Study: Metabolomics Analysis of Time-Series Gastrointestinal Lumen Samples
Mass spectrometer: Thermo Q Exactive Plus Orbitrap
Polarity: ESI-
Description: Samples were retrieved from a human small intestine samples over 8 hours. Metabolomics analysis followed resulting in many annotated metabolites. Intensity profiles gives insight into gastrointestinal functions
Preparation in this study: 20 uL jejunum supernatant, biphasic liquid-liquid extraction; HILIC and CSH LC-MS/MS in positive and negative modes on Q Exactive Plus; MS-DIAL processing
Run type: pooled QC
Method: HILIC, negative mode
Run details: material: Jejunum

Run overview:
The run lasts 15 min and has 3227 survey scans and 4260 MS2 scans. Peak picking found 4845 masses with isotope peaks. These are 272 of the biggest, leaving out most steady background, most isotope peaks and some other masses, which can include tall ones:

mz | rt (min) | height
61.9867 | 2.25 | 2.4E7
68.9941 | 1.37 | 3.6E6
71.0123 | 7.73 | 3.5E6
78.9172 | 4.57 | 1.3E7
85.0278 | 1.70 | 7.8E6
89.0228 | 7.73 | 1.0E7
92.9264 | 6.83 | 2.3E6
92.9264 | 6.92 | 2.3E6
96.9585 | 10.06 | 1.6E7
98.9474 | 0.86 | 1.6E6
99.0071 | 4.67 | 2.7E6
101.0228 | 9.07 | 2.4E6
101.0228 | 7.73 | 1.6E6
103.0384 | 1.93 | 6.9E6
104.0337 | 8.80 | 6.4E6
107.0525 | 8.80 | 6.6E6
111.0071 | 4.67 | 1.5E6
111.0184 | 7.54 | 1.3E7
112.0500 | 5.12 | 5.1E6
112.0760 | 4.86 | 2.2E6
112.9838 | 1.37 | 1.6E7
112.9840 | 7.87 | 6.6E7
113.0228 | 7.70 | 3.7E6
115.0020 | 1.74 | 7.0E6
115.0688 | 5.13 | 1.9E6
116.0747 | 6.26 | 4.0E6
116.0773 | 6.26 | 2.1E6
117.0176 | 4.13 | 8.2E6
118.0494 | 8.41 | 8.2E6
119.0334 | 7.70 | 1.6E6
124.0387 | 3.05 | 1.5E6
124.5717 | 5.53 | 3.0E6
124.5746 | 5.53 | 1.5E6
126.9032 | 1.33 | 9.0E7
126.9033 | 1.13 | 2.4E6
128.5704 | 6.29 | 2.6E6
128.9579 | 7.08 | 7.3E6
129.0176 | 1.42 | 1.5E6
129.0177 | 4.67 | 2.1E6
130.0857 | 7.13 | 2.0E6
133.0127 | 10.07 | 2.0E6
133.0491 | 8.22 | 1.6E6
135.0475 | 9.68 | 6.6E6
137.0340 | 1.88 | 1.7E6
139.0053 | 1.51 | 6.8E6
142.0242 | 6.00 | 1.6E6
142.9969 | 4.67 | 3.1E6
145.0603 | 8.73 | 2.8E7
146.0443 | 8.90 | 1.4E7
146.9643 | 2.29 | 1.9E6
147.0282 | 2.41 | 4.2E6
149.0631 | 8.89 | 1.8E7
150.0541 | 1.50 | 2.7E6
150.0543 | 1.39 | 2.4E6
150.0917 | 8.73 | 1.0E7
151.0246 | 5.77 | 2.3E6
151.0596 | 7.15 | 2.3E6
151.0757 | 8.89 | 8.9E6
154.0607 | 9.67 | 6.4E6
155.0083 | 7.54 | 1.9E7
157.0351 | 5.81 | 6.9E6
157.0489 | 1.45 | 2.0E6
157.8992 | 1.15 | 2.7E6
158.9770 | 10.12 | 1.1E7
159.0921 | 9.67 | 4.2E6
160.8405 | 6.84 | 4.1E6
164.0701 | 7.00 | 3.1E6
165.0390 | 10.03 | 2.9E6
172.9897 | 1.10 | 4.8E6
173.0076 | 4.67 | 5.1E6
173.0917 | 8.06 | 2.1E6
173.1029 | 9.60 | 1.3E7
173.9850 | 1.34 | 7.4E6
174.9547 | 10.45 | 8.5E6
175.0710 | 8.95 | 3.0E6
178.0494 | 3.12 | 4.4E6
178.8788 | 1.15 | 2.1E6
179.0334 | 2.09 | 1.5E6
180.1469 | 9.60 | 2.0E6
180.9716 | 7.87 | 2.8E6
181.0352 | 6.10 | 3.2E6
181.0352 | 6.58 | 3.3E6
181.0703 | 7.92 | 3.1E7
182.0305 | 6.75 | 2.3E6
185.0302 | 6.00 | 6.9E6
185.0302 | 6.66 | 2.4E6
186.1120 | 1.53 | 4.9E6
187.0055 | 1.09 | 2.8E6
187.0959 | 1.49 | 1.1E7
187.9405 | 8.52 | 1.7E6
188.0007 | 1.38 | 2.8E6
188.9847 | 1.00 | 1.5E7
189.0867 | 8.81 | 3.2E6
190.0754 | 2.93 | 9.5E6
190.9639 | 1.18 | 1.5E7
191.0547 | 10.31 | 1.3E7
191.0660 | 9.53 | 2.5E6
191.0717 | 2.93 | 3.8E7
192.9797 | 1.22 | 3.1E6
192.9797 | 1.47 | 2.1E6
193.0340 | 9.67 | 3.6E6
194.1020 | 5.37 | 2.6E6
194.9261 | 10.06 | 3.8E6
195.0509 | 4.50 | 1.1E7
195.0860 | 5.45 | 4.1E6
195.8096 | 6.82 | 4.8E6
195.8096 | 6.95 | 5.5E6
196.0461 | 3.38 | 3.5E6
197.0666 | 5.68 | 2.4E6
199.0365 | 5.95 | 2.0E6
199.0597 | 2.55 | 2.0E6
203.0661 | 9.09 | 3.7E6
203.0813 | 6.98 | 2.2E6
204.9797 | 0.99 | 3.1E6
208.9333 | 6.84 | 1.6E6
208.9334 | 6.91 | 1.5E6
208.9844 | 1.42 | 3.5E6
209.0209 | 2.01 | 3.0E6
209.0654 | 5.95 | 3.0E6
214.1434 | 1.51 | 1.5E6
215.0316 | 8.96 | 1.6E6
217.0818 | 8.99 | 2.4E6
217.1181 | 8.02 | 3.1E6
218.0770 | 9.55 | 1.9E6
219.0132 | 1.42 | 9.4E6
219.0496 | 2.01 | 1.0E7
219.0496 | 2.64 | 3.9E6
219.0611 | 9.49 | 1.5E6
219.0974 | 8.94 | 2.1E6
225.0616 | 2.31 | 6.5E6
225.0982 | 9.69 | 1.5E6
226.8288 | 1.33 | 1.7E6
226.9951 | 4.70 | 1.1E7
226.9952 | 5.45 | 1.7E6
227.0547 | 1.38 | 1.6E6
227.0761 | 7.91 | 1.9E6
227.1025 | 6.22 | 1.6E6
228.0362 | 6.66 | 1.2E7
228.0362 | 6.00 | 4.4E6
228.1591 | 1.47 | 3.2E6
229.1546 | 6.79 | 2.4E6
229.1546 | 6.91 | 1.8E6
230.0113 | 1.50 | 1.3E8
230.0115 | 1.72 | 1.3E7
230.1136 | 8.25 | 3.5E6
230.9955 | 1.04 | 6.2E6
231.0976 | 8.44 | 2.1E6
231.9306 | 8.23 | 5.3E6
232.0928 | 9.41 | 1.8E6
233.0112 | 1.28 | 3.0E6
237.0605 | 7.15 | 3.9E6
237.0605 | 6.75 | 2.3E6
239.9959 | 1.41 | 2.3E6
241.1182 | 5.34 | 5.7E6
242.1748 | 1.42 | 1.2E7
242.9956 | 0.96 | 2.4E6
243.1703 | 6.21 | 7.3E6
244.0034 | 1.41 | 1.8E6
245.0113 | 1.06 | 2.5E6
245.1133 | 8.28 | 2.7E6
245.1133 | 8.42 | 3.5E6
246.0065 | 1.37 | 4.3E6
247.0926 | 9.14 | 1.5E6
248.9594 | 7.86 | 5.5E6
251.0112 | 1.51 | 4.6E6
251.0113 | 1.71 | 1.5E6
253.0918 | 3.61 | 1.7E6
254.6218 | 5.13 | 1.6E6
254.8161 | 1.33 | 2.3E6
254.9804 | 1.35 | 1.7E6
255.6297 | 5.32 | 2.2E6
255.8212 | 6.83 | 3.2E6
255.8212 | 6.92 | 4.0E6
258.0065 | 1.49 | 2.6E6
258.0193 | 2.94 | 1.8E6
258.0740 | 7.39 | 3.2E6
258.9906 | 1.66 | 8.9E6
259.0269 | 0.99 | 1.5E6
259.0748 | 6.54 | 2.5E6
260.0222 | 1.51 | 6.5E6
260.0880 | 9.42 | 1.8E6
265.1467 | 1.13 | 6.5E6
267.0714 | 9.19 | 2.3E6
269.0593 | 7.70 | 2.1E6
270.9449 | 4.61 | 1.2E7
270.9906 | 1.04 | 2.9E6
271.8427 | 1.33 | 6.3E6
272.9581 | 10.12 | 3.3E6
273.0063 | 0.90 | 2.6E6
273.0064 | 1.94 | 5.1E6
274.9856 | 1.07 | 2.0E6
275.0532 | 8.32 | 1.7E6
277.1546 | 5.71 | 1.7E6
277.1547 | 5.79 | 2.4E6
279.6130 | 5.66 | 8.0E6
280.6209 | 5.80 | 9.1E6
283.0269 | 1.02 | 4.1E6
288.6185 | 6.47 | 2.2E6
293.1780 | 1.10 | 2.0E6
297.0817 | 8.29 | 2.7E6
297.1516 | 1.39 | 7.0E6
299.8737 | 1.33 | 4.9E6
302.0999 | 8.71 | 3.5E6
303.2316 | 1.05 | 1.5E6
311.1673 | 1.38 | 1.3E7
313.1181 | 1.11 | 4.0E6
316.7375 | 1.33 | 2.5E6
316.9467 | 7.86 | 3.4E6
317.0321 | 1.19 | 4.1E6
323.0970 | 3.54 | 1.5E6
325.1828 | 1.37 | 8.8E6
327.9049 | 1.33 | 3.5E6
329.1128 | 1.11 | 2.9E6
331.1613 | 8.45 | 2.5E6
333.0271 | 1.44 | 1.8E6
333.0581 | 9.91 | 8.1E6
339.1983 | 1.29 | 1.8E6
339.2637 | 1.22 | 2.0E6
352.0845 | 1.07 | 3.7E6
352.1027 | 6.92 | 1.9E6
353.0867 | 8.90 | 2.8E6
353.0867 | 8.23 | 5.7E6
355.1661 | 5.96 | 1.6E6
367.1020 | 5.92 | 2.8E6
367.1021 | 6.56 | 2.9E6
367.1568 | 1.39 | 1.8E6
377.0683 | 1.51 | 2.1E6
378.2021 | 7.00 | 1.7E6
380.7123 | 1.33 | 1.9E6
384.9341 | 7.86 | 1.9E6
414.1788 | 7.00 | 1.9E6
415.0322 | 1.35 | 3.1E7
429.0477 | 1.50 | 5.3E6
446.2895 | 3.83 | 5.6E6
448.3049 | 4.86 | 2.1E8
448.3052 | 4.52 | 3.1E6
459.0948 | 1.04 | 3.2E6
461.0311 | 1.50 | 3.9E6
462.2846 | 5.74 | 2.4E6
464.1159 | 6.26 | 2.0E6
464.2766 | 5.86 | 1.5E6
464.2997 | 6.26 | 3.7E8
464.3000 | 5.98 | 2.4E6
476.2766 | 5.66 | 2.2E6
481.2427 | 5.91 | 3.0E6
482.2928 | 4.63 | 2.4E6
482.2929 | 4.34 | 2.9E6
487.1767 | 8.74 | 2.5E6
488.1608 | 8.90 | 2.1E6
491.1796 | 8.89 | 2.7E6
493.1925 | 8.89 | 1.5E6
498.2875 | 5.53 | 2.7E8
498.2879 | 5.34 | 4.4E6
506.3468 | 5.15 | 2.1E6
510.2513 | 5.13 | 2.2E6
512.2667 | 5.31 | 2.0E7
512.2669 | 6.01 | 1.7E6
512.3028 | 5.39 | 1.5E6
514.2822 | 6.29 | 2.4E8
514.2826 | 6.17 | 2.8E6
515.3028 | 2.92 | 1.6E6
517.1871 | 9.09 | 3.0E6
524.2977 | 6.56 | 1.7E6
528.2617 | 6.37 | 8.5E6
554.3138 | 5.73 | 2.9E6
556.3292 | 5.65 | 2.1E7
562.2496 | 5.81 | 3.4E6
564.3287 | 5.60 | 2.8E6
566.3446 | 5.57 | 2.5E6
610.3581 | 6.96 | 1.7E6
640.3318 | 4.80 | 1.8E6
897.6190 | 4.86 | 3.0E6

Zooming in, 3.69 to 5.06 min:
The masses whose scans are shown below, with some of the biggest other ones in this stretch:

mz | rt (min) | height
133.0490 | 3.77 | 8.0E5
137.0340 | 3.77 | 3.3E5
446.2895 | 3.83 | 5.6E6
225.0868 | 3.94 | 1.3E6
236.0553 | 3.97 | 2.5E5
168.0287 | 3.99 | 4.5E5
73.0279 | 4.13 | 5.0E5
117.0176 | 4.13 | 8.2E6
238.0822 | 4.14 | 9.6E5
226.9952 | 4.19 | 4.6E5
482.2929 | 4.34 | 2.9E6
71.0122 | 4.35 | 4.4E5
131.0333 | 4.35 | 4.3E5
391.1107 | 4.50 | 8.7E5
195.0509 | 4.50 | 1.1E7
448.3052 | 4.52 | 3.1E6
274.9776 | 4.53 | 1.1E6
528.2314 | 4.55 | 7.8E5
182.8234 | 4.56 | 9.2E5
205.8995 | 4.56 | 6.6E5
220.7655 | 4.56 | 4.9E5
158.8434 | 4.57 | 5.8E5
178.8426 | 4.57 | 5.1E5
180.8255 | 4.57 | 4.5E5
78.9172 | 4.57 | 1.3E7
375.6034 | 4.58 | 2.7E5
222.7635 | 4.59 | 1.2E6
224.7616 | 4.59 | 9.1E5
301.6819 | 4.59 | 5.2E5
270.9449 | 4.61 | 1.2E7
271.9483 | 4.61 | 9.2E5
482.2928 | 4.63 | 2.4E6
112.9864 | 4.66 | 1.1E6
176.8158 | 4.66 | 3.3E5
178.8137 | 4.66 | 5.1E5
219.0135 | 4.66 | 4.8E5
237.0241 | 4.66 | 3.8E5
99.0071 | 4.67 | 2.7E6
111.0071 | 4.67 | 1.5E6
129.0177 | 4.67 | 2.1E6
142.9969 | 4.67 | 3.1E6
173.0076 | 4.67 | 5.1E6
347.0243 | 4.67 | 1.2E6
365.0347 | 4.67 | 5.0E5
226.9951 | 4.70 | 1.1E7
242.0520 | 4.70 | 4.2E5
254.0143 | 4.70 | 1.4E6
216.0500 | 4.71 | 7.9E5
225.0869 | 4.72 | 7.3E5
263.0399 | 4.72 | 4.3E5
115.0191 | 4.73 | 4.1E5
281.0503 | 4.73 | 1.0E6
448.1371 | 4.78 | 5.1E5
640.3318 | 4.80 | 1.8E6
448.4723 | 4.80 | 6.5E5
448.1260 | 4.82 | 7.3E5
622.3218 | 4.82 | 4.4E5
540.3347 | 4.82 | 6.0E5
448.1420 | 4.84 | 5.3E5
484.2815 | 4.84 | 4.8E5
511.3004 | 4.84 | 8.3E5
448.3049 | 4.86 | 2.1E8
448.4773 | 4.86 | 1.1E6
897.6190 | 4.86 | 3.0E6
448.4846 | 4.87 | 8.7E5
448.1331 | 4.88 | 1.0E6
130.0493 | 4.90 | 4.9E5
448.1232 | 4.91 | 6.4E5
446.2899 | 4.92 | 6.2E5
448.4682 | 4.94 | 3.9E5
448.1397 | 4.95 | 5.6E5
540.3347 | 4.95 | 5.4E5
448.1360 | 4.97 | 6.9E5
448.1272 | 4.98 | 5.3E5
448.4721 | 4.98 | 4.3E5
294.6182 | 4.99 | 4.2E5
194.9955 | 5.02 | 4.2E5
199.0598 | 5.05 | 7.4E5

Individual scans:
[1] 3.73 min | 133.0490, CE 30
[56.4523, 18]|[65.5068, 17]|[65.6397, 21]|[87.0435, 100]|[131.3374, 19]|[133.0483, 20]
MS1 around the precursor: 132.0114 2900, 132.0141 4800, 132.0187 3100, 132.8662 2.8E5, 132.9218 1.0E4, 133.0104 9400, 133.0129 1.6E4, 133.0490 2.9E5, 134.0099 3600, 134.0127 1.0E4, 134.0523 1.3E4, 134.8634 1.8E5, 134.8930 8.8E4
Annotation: Ion formula probably C5H9O4-. A better scan would help confirm this. Estimated probability 0.87. The spectrum may be mixed.
Fragment ions:
87.0435 C4H7O2- loss of CH2O2
133.0483 C5H9O4- (precursor)

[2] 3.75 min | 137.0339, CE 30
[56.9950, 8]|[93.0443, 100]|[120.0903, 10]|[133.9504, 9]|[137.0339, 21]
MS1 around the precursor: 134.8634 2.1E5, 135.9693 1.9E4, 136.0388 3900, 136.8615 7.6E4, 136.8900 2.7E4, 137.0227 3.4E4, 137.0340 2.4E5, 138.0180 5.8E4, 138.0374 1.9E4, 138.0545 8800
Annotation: Ion formula probably C6H5N2O2-. Estimated probability 0.52.
Structure candidates for C6H6N2O2 [M-H]-, most likely first:
Urocanic acid, O=C(O)C=Cc1cnc[nH]1: 0.27
not listed: 0.73
Fragment ions:
93.0443 C5H5N2- loss of CO2
137.0339 C6H5N2O2- (precursor)

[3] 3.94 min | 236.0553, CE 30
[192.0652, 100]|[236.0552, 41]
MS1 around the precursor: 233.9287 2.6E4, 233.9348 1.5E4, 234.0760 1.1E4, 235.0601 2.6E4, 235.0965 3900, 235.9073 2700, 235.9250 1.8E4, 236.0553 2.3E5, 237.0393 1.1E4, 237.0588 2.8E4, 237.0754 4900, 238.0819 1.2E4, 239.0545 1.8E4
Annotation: C11H10NO5-; most likely C11H11NO5 as [M-H]-. No structure assigned. Estimated probability 0.87.
Fragment ions:
192.0652 C10H10NO3- loss of CO2
236.0552 C11H10NO5- (precursor)

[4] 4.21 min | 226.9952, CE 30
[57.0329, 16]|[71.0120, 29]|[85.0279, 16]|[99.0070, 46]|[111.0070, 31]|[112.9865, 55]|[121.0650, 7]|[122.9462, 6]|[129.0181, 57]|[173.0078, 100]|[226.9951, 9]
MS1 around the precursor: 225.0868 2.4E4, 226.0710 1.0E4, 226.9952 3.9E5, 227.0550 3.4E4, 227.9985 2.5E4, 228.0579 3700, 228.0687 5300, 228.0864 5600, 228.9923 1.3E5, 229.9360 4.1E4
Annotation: C6H8ClO7-; most likely C6H9ClO7 as [M-H]-. No structure assigned. Estimated probability 0.79.
Structure candidates, most likely first:
O=C1OC(C(O)CO)C2(O)OC12O as [M+Cl]-: 0.08
5-[(1S)-1,2-dihydroxyethyl]-4-hydroperoxyoxolane-2,3-dione, O=C1OC(C(O)CO)C(OO)C1=O as [M+Cl]-: 0.07
5-[(1S)-1,2-dihydroxyethyl]-3,3-dihydroxyoxolane-2,4-dione, O=C1OC(C(O)CO)C(=O)C1(O)O as [M+Cl]-: 0.06
O=C(O)C(O)C(O)C(Cl)C(O)C(=O)O as [M-H]- (in silico): 0.04
not listed: 0.75
Fragment ions:
57.0329 C3H5O- loss of C3H3ClO6
71.0120 C3H3O2- loss of C3H5ClO5
85.0279 C4H5O2- loss of C2H3ClO5
99.0070 C4H3O3- loss of C2H5ClO4
111.0070 C5H3O3-
112.9865 C4HO4-
122.9462 C2ClO4- loss of C4H8O3
129.0181 C5H5O4- loss of CH3ClO3
173.0078 C6H5O6-
226.9951 C6H8ClO7- (precursor)

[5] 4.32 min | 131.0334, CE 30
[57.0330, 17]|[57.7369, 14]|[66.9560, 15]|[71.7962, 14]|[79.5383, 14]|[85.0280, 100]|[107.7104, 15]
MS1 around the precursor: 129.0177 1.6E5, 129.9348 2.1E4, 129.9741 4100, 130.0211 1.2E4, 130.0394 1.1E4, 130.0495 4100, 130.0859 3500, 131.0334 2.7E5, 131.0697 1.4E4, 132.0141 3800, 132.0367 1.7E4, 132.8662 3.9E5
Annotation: Ion formula probably C5H7O4-. Estimated probability 0.85.
Fragment ions:
57.0330 C3H5O- loss of C2H2O3
85.0280 C4H5O2- loss of CH2O2

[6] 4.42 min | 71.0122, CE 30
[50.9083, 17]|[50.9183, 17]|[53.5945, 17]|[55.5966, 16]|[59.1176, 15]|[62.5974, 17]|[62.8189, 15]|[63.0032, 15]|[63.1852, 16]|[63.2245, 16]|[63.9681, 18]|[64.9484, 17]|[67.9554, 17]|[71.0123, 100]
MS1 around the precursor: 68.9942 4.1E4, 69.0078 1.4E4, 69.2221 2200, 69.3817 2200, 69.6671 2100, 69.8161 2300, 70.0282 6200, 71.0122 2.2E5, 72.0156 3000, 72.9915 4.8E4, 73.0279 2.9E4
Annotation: Reads as inorganic or metal-containing ion. Estimated probability 0.65.

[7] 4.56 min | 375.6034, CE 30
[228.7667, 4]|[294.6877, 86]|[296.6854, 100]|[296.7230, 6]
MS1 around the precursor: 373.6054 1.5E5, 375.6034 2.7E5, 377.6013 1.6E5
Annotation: Reads as inorganic or metal-containing ion. Estimated probability 0.65.

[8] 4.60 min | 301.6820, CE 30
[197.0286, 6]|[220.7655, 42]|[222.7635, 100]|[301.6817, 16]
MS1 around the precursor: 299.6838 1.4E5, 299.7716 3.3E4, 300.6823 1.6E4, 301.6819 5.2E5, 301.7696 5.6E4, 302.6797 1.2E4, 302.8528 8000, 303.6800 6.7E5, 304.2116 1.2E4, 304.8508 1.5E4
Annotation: Reads as inorganic or metal-containing ion. Estimated probability 0.80.

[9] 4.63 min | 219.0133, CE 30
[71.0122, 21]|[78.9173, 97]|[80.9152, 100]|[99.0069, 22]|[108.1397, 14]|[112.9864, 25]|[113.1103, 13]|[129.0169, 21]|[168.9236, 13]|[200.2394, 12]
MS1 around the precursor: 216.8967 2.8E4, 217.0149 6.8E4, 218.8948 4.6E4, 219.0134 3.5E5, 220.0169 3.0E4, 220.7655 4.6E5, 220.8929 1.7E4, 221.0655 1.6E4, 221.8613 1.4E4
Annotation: Ion formula probably C7H7O8-. Some main peaks are unassigned, so the spectrum may be mixed.

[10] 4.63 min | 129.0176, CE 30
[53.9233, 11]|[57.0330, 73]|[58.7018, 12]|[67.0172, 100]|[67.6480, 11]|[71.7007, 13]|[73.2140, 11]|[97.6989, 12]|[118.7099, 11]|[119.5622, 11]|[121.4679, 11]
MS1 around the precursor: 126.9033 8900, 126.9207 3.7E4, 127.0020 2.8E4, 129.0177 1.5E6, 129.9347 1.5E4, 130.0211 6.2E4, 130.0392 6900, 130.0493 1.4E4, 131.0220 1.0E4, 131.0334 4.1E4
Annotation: Ion formula probably C5H5O4-. May be an in-source fragment. Estimated probability 0.51.
Fragment ions:
57.0330 C3H5O- loss of C2O3
67.0172 C4H3O- loss of CH2O3

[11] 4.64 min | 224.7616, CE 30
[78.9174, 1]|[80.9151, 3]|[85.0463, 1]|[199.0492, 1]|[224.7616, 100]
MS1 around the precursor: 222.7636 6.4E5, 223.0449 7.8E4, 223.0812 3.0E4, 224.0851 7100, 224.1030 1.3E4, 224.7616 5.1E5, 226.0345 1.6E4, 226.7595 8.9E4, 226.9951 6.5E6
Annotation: Reads as inorganic or metal-containing ion. Estimated probability 0.65.

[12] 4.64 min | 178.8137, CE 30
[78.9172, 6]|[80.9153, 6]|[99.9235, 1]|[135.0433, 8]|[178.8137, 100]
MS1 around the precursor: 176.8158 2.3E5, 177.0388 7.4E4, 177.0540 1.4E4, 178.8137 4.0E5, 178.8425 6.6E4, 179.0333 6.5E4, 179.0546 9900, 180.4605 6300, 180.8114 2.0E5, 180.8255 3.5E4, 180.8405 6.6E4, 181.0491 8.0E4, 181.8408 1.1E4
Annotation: Reads as inorganic or metal-containing ion. Estimated probability 0.80.

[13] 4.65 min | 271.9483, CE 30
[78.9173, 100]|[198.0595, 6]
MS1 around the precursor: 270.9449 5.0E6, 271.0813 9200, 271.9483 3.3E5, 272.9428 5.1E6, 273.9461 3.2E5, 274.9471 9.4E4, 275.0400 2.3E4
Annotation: Reads as inorganic or metal-containing ion. Estimated probability 0.65.

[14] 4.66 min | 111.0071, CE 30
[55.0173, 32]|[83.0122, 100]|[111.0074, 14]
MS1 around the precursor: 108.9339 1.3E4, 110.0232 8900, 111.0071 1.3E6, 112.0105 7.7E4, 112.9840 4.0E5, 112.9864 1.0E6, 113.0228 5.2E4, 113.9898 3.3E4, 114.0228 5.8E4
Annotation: C5H3O3-; most likely C5H4O3 as [M-H]-. No structure assigned. A better scan would help confirm this. Estimated probability 0.92.
Structure candidates for C5H4O3 [M-H]-, most likely first:
3-hydroxy-2H-pyran-2-one, O=c1occcc1O: 0.12
2-hydroxyfuran-3-carbaldehyde, O=Cc1ccoc1O: 0.05
5-hydroxyfuran-2-carbaldehyde, O=Cc1ccc(O)o1: 0.05
3-hydroxyfuran-2-carbaldehyde, O=Cc1occc1O: 0.04
5-hydroxycyclopent-3-ene-1,2-dione, O=C1C=CC(O)C1=O (in silico): 0.03
not listed: 0.71
Fragment ions:
55.0173 C3H3O- loss of C2O2
83.0122 C4H3O2- loss of CO
111.0074 C5H3O3- (precursor)

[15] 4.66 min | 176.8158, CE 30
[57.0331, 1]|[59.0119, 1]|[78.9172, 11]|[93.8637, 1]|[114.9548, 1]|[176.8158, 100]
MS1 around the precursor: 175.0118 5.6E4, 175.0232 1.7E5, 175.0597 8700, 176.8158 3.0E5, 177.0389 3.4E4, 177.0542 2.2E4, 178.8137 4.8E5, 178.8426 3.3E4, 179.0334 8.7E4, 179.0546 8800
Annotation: Reads as inorganic or metal-containing ion. Estimated probability 0.65.

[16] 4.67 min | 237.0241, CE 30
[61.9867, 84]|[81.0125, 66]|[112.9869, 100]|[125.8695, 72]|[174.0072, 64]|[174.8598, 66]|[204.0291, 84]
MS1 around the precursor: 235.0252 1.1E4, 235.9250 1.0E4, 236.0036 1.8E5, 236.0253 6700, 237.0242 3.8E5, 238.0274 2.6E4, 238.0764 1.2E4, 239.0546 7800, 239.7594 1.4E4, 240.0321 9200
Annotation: Ion formula probably C7H9O9-. This ion alone may not settle the call. Some main peaks are unassigned, so the spectrum may be mixed.

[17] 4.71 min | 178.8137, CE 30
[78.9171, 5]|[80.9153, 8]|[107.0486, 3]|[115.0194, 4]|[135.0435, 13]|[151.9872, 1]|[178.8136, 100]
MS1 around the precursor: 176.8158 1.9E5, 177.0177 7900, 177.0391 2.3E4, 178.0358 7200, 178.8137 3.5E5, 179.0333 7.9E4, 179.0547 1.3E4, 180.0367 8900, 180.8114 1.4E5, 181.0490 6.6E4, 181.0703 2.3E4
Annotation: Reads as inorganic or metal-containing ion. A better scan would help confirm this. Estimated probability 0.78.

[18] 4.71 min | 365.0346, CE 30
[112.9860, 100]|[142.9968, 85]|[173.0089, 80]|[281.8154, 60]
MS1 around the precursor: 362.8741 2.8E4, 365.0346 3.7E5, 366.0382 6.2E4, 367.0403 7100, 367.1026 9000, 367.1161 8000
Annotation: Ion formula probably C12H13O13-. This ion alone may not settle the call. Estimated probability 0.89.
Fragment ions:
112.9860 C4HO4-
142.9968 C5H3O5-
173.0089 C6H5O6- loss of C6H8O7

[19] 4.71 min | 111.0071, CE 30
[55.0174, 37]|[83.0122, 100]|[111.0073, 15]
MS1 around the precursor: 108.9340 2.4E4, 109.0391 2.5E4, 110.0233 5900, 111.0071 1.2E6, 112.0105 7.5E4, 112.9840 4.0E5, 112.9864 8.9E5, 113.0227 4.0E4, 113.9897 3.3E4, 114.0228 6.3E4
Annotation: C5H3O3-; most likely C5H4O3 as [M-H]-. No structure assigned. A better scan would help confirm this. Estimated probability 0.78.
Fragment ions:
55.0174 C3H3O- loss of C2O2
83.0122 C4H3O2- loss of CO
111.0073 C5H3O3- (precursor)

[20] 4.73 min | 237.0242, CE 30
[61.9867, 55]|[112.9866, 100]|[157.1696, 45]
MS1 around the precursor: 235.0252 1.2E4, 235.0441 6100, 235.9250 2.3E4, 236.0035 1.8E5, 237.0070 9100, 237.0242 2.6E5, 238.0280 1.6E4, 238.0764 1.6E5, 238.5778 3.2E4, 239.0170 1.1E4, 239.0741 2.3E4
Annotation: Ion formula probably C7H9O9-.

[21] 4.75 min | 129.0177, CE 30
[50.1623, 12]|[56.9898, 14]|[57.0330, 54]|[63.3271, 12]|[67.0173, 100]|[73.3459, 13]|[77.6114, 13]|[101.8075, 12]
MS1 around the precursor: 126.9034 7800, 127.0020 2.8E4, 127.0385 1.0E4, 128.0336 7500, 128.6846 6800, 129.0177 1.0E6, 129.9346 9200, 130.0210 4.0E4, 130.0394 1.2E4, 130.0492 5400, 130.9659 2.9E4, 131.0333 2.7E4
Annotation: Ion formula C5H5O4-; adduct and structure open. A better scan would help confirm this. Estimated probability 0.98.
Fragment ions:
57.0330 C3H5O- loss of C2O3
67.0173 C4H3O- loss of CH2O3

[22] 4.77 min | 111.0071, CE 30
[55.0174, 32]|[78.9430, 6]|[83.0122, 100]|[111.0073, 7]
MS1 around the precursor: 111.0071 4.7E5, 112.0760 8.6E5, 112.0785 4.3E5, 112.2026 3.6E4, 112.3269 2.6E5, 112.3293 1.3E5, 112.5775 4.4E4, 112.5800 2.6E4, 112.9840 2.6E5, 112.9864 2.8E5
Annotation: C5H3O3-; most likely C5H4O3 as [M-H]-. No structure assigned. A better scan would help confirm this. Estimated probability 0.78.
Fragment ions:
55.0174 C3H3O- loss of C2O2
83.0122 C4H3O2- loss of CO
111.0073 C5H3O3- (precursor)

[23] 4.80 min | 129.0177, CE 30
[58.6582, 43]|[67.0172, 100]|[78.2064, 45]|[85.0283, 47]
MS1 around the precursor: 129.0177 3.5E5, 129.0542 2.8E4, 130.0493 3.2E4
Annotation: C5H5O4-; most likely C5H6O4 as [M-H]-. No structure assigned. A better scan would help confirm this. Estimated probability 0.70.
Structure candidates for C5H6O4 [M-H]-, most likely first:
Acetylpyruvic acid, CC(=O)CC(=O)C(=O)O: 0.24
2,5-dioxopentanoic acid, O=CCCC(=O)C(=O)O: 0.07
3,4-dihydroxy-5-methyl-3H-furan-2-one, CC1=C(O)C(O)C(=O)O1: 0.05
5-hydroxy-5-(hydroxymethyl)furan-2-one, O=C1C=CC(O)(CO)O1: 0.04
not listed: 0.60
Fragment ions:
67.0172 C4H3O- loss of CH2O3
85.0283 C4H5O2- loss of CO2

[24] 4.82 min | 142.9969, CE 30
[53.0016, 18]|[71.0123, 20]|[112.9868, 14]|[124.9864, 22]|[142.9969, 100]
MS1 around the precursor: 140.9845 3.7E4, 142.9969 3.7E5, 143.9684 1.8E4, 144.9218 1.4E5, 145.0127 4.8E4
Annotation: Ion formula C5H3O5-; adduct and structure open. Estimated probability 0.91.
Fragment ions:
53.0016 C3HO- loss of C2H2O4
71.0123 C3H3O2- loss of C2O3
112.9868 C4HO4- loss of CH2O
142.9969 C5H3O5- (precursor)

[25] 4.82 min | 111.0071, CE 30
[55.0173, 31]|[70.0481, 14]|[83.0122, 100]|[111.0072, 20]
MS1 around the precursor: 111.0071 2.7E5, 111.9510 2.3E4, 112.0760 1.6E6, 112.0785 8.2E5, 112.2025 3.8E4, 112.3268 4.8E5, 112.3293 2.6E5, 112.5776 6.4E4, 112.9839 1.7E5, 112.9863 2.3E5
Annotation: C5H3O3-; most likely C5H4O3 as [M-H]-. No structure assigned. A better scan would help confirm this. Estimated probability 0.79.
Structure candidates for C5H4O3 [M-H]-, most likely first:
3-hydroxy-2H-pyran-2-one, O=c1occcc1O: 0.26
3-Hydroxy-4H-pyran-4-one, O=c1ccocc1O: 0.05
not listed: 0.69
Fragment ions:
55.0173 C3H3O- loss of C2O2
83.0122 C4H3O2- loss of CO
111.0072 C5H3O3- (precursor)

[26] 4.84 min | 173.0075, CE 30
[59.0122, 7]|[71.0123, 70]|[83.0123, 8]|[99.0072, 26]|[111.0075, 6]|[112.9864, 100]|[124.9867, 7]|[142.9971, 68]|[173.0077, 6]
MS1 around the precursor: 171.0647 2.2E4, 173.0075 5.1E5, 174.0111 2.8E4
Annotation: This mass peaks at the same time as that of scan 9, and together they fit one molecule, C6H6O6, as [M+HCOO]- there and [M-H]- here. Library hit: Dehydroascorbic acid; C6H6O6; [M-H]-; O=C1OC(C(O)CO)C(=O)C1=O.
Fragment ions:
59.0122 C2H3O2- acetate or sugar cross-ring ion
71.0123 C3H3O2- loss of C3H2O4
83.0123 C4H3O2- loss of C2H2O4
99.0072 C4H3O3- loss of C2H2O3
111.0075 C5H3O3- loss of CH2O3
112.9864 C4HO4- (piece *C1OC(=O)C(=O)C1=O)
142.9971 C5H3O5- loss of CH2O
173.0077 C6H5O6- (precursor)

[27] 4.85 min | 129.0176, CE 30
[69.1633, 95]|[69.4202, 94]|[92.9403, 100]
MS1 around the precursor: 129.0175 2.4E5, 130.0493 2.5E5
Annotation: Ion formula C5H5O4-; adduct and structure open. A better scan would help confirm this. Some main peaks are unassigned, so the spectrum may be mixed.

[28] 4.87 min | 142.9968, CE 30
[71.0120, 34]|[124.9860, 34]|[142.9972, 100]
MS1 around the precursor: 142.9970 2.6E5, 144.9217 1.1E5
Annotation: Appears at about the same time as scan 26, whose fragments include this mass, so it may be a piece formed before the scan. Without that clue: Ion formula probably C5H3O5-. A better scan would help confirm this. Estimated probability 0.88.
Fragment ions:
71.0120 C3H3O2- loss of C2O3
142.9972 C5H3O5- (precursor)

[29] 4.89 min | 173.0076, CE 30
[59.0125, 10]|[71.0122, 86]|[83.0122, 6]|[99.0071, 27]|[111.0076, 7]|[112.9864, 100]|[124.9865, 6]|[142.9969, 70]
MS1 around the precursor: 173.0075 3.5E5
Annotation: This mass peaks at the same time as that of scan 9, and the two masses fit one molecule, C6H6O6, as [M+HCOO]- there and [M-H]- here. [M-H]-, C6H6O6, O=C1OC(C(O)CO)C(=O)C1=O, Dehydroascorbic acid [level 2] Stereochemistry is not determined.
Fragment ions:
59.0125 C2H3O2- acetate or sugar cross-ring ion
71.0122 C3H3O2- loss of C3H2O4
83.0122 C4H3O2- loss of C2H2O4
99.0071 C4H3O3- loss of C2H2O3
111.0076 C5H3O3- loss of CH2O3
112.9864 C4HO4- (piece *C1OC(=O)C(=O)C1=O)
142.9969 C5H3O5- loss of CH2O

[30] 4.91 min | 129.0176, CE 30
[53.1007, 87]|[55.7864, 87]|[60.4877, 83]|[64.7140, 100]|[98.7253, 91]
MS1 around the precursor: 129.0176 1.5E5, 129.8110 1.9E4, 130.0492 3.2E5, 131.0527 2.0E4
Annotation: Ion formula probably C5H5O4-. A better scan would help confirm this. Some main peaks are unassigned, so the spectrum may be mixed.

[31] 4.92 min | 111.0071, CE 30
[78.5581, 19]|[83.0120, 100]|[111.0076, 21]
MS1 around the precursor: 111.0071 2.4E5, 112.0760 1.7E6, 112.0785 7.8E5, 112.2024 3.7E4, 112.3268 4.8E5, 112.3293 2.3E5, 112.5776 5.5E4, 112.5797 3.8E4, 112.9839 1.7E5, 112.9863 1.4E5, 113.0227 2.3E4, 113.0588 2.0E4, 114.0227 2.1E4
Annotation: C5H3O3-; most likely C5H4O3 as [M-H]-. No structure assigned. A better scan would help confirm this. Estimated probability 0.71.
Structure candidates for C5H4O3 [M-H]-, most likely first:
3-hydroxy-2H-pyran-2-one, O=c1occcc1O: 0.26
3-Hydroxy-4H-pyran-4-one, O=c1ccocc1O: 0.04
not listed: 0.70
Fragment ions:
83.0120 C4H3O2- loss of CO
111.0076 C5H3O3- (precursor)

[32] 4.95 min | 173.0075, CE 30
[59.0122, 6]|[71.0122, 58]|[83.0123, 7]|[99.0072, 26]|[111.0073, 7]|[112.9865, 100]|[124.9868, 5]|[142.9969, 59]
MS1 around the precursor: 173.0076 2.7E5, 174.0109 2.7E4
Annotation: This mass peaks at the same time as that of scan 9, and the two masses fit one molecule, C6H6O6, as [M+HCOO]- there and [M-H]- here. [M-H]-, C6H6O6, O=C1OC(C(O)CO)C(=O)C1=O, Dehydroascorbic acid [level 2] Regioisomers cannot be ruled out by MS2.
Fragment ions:
59.0122 C2H3O2- acetate or sugar cross-ring ion
71.0122 C3H3O2- loss of C3H2O4
83.0123 C4H3O2- loss of C2H2O4
99.0072 C4H3O3- loss of C2H2O3
111.0073 C5H3O3- loss of CH2O3
112.9865 C4HO4- (piece *C1OC(=O)C(=O)C1=O)
142.9969 C5H3O5- loss of CH2O

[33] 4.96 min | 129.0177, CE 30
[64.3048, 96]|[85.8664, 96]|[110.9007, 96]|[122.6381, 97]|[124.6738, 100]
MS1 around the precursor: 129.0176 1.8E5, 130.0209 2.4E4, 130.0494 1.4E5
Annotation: Ion formula C5H5O4-; adduct and structure open. A better scan would help confirm this. Some main peaks are unassigned, so the spectrum may be mixed.

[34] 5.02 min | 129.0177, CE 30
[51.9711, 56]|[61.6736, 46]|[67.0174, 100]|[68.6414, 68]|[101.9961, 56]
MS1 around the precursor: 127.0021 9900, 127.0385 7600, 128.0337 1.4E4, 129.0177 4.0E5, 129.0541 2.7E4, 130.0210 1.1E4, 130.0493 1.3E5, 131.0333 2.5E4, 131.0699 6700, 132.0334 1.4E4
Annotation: Ion formula C5H5O4-; adduct and structure open. A better scan would help confirm this. Some main peaks are unassigned, so the spectrum may be mixed.

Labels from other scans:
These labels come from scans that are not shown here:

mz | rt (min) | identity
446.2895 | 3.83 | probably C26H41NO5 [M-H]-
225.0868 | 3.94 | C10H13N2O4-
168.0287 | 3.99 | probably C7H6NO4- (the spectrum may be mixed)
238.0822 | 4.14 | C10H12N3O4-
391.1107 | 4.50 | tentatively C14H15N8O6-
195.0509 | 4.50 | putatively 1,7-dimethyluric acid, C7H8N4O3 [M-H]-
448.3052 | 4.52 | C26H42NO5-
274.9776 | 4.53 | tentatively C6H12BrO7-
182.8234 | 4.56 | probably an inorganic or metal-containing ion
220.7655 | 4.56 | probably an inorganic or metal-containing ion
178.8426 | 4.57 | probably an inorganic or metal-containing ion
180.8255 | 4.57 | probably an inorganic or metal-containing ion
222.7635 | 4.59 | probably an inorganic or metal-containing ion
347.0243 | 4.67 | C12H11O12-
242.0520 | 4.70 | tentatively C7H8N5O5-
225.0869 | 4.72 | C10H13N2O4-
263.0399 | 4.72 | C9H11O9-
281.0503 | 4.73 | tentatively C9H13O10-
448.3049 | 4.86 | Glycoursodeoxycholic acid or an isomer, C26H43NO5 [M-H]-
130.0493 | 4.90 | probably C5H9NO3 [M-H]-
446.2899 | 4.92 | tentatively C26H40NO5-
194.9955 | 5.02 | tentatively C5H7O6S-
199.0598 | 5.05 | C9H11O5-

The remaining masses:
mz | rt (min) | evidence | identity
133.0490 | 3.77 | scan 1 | tentatively C5H9O4- (the spectrum may be mixed)
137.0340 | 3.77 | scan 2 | tentatively C6H5N2O2-
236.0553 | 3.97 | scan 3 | probably C11H11NO5 [M-H]-
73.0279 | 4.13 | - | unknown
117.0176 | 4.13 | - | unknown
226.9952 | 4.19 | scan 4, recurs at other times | probably C6H9ClO7 [M-H]- (perhaps background, or a peak's tail)
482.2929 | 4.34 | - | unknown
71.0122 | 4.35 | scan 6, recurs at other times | probably an inorganic or metal-containing ion (perhaps background, or a peak's tail)
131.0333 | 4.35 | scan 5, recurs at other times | tentatively C5H7O4- (perhaps background, or a peak's tail)
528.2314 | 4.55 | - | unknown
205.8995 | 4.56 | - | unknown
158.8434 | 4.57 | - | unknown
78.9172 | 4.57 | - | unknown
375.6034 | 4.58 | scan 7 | probably an inorganic or metal-containing ion
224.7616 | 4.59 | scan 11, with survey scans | probably an isotope peak of 222.7635
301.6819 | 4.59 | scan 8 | probably an inorganic or metal-containing ion
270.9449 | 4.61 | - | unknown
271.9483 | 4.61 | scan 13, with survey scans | probably an isotope peak of 270.9449
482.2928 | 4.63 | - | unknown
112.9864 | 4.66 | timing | probably an in-source fragment of the molecule that gives 173.0076 (putatively Dehydroascorbic acid)
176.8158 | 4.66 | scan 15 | probably an inorganic or metal-containing ion
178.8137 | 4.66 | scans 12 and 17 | probably an inorganic or metal-containing ion
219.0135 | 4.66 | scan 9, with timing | probably [M+HCOO]- of the molecule that gives 173.0076 (putatively Dehydroascorbic acid)
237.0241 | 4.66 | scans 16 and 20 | tentatively C7H9O9- (the spectrum may be mixed), which with 226.9951 and 254.0143 fits [M+HCOO]- of C6H8O7
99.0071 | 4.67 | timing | probably an in-source fragment of the molecule that gives 173.0076 (putatively Dehydroascorbic acid)
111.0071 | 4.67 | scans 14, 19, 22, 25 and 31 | probably C5H4O3 [M-H]-
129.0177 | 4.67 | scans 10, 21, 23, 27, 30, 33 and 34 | probably C5H6O4 [M-H]-
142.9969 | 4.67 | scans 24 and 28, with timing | C5H3O5-, probably an in-source fragment of the molecule that gives 173.0076 (putatively Dehydroascorbic acid)
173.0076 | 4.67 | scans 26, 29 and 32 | putatively Dehydroascorbic acid, C6H6O6 [M-H]-
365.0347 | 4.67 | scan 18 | tentatively C12H13O13-
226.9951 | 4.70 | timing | probably [M+Cl]- of the molecule that gives 237.0241 (tentatively C6H8O7)
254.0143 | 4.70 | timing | probably [M+NO3]- of the molecule that gives 237.0241 (tentatively C6H8O7)
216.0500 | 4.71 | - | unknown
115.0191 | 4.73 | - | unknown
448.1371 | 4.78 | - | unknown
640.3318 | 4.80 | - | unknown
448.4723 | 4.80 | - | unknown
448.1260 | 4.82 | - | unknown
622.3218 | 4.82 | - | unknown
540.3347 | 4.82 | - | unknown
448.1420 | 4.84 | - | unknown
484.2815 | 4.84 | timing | probably [M+Cl]- of the molecule that gives 448.3049 (Glycoursodeoxycholic acid or an isomer)
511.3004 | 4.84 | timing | probably [M+NO3]- of the molecule that gives 448.3049 (Glycoursodeoxycholic acid or an isomer)
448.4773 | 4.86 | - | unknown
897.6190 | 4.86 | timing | probably [2M-H]- of the molecule that gives 448.3049 (Glycoursodeoxycholic acid or an isomer)
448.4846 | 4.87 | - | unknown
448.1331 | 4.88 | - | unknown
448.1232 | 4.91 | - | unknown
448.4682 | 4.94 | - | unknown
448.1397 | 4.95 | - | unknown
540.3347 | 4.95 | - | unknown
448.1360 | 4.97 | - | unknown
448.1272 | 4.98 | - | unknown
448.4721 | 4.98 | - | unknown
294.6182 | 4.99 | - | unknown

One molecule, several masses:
- At 4.66 min, 3 masses probably come from one molecule, C6H8O7: 237.0241 [M+HCOO]-, 226.9951 [M+Cl]- and 254.0143 [M+NO3]-.
- At 4.67 min, 5 masses probably come from one molecule, putatively Dehydroascorbic acid (C6H6O6): 173.0076 [M-H]-, 219.0135 [M+HCOO]-, 99.0071 fragment, 112.9864 fragment and 142.9969 fragment.
- At 4.86 min, 4 masses probably come from one molecule, Glycoursodeoxycholic acid or an isomer (C26H43NO5): 448.3049 [M-H]-, 484.2815 [M+Cl]-, 511.3004 [M+NO3]- and 897.6190 [2M-H]-.